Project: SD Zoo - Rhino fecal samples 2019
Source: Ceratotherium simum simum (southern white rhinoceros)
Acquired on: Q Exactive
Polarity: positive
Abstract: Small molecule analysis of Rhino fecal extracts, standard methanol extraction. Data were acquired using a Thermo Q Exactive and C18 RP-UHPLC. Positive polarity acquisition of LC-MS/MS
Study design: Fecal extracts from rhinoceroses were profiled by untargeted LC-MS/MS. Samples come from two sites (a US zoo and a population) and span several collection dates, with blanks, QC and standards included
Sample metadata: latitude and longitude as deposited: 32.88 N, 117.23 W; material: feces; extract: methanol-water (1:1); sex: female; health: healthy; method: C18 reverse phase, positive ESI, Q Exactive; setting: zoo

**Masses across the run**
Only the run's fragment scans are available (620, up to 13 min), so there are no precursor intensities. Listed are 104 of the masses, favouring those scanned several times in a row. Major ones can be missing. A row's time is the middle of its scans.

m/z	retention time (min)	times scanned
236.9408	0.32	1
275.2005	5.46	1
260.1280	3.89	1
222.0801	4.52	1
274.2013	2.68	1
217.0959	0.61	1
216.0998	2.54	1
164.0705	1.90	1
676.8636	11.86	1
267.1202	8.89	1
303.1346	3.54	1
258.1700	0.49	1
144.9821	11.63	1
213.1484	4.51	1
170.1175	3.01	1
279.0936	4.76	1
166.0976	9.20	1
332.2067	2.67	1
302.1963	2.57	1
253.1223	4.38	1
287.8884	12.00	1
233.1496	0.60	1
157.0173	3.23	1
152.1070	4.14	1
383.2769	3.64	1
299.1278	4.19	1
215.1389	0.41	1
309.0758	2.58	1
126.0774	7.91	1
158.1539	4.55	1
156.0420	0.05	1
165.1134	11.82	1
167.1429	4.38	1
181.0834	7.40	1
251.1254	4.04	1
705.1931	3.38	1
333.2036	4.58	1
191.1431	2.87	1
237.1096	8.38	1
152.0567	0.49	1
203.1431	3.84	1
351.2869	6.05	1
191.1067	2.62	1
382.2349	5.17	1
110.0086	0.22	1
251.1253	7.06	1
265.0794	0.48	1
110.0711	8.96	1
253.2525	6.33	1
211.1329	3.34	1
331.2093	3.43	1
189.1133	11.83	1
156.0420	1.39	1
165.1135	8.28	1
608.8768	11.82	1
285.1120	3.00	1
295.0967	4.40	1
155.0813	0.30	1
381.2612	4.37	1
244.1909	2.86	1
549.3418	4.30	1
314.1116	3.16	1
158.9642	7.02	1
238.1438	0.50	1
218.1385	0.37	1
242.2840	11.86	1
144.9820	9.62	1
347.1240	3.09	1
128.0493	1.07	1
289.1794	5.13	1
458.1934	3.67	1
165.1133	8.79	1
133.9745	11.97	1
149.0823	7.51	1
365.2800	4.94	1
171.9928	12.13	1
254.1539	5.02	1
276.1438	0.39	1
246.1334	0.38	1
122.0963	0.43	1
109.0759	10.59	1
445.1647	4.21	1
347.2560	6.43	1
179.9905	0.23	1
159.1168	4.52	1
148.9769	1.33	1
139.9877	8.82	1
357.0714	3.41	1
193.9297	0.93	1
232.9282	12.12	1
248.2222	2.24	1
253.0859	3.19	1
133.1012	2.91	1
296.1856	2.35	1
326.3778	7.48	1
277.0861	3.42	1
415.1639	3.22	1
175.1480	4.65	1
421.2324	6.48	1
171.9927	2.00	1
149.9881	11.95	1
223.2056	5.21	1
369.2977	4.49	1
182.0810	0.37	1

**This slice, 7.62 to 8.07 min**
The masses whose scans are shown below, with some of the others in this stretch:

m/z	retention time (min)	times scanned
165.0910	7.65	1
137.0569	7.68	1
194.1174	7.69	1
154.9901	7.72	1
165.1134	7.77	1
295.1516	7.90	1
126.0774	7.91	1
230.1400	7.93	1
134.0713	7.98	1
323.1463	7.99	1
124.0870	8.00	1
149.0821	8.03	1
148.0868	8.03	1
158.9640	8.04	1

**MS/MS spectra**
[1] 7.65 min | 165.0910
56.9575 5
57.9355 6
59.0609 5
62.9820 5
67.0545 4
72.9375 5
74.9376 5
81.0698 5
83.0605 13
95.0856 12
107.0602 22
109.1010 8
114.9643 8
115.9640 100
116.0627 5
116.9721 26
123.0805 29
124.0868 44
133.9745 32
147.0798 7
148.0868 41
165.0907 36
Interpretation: C10H13O2+; most likely C10H12O2 as [M+H]+. No structure assigned. Some main peaks are unassigned, so the spectrum may be mixed.

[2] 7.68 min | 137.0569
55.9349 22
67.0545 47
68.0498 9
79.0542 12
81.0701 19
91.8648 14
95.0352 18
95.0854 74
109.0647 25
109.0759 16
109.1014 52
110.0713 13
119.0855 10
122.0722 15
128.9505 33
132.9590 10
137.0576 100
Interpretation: Ion formula probably C6H10NaO2+. Possibly formed in the source.

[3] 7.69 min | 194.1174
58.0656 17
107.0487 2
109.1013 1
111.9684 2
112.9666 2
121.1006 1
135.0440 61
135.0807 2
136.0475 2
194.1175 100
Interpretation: Tentatively (4-carboxyphenyl)methyl-trimethylazanium, C[N+](C)(C)Cc1ccc(C(=O)O)cc1 (C11H16NO2, [M]+). Confidence 0.58.
Ranked candidates for C11H16NO2 [M]+:
- (4-carboxyphenyl)methyl-trimethylazanium, C[N+](C)(C)Cc1ccc(C(=O)O)cc1, p=0.58
- (3-carboxyphenyl)methyl-trimethylazanium, C[N+](C)(C)Cc1cccc(C(=O)O)c1, p=0.06
- none of these, p=0.36
Assigned peaks:
- 194.1175 C11H16NO2+ precursor
- 135.0440 C8H7O2+
- 58.0656 C3H8N+

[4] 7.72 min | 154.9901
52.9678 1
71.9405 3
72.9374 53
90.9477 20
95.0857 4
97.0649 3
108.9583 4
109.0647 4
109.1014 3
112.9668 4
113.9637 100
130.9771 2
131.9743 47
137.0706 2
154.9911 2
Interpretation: Likely inorganic or metal-containing ion. Confidence 0.80.

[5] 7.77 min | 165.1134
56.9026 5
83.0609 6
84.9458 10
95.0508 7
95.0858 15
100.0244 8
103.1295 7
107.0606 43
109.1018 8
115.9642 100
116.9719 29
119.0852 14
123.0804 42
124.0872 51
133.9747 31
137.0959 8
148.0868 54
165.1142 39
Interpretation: Ion formula probably C8H13N4+.

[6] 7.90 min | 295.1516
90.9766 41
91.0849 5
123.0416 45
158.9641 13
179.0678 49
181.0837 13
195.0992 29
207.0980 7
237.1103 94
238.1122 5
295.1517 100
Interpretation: C14H24NaO5+; most likely C14H24O5 as [M+Na]+. No structure assigned. Confidence 0.81.
Ranked candidates for C14H24O5 [M+Na]+:
- CC(CC1COC(C)(C)O1)C1OC(C)(C)OC1C=O, p=0.10
- CC=CC1OC(C)(C)OC1C(O)C1COC(C)(C)O1, p=0.05
- none of these, p=0.85
Assigned peaks:
- 295.1517 C14H24NaO5+ precursor
- 237.1103 C11H18NaO4+
- 195.0992 C9H16NaO3+
- 181.0837 C8H14NaO3+
- 179.0678 C8H12NaO3+
- 123.0416 C5H8NaO2+

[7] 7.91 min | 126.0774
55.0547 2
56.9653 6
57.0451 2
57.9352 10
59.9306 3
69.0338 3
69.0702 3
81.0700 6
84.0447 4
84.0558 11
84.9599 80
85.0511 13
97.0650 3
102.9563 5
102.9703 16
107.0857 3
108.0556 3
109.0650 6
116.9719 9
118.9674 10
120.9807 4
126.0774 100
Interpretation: Composition C4H8N5+; not identified further.

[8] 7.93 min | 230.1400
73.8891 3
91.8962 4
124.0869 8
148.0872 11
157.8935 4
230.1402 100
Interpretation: Ion formula probably C12H16N5+. Confidence 0.80.
Assigned peaks:
- 230.1402 C12H16N5+ precursor
- 148.0872 C8H10N3+
- 124.0869 C6H10N3+

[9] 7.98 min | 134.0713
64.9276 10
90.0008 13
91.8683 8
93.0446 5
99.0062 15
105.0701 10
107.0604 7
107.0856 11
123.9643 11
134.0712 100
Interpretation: Ion formula probably C7H8N3+. This scan alone may not settle the call.

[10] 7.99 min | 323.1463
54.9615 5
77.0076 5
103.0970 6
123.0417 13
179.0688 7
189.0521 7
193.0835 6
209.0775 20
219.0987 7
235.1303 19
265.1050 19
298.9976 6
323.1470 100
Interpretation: C15H24NaO6+; most likely C15H24O6 as [M+Na]+. No structure assigned. Confidence 0.94.
Ranked candidates for C15H24O6 [M+Na]+:
- C=CCOC1C(C2COC(C)(C)O2)OC2OC(C)(C)OC21, p=0.06
- C=CCC1(O)C(C2COC(C)(C)O2)OC2OC(C)(C)OC21, p=0.06
- C=CC1(O)C2OC(C)(C)OC2OC1(C)C1COC(C)(C)O1, p=0.03
- none of these, p=0.85
Assigned peaks:
- 323.1470 C15H24NaO6+ precursor
- 265.1050 C12H18NaO5+
- 235.1303 C12H20NaO3+
- 219.0987 C11H16NaO3+
- 193.0835 C9H14NaO3+
- 189.0521 C9H10NaO3+
- 179.0688 C8H12NaO3+
- 123.0417 C5H8NaO2+

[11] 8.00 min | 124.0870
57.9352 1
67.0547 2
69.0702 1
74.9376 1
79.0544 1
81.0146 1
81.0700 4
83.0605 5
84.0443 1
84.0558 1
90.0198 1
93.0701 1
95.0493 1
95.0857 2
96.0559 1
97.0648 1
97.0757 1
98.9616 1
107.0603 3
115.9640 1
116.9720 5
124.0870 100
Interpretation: Composition C6H10N3+; not identified further.

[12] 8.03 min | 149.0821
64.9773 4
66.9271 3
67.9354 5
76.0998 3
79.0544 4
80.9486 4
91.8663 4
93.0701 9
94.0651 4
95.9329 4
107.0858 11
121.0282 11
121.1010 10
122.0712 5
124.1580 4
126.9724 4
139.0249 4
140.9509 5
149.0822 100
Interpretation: Ion formula probably C7H9N4+. Possibly formed in the source.

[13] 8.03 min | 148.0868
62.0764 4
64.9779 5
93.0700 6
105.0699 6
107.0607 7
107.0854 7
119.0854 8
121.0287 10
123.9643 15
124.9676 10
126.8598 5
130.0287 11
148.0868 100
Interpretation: Ion formula probably C8H10N3+. This scan alone may not settle the call.

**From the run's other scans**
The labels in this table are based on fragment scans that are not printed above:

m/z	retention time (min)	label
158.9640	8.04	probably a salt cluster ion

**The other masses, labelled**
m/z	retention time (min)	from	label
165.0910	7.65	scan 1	probably C10H12O2 [M+H]+ (the spectrum may be mixed)
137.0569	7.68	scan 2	tentatively C6H10NaO2+
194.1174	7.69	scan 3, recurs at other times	tentatively (4-carboxyphenyl)methyl-trimethylazanium, C11H16NO2 [M]+, usually a lab contaminant (perhaps background, or a peak's tail)
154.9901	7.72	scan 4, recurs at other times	probably an inorganic or metal-containing ion (perhaps background, or a peak's tail)
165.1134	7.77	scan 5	tentatively C8H13N4+
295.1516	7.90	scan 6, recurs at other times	probably C14H24O5 [M+Na]+ (perhaps background, or a peak's tail)
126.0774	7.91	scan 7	probably C4H8N5+
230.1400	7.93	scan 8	tentatively C12H16N5+
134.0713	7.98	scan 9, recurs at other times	tentatively C7H8N3+ (perhaps background, or a peak's tail)
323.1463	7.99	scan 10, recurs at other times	probably C15H24O6 [M+Na]+ (perhaps background, or a peak's tail)
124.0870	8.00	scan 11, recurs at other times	probably C6H10N3+ (perhaps background, or a peak's tail)
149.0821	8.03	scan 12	tentatively C7H9N4+
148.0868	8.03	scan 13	tentatively C8H10N3+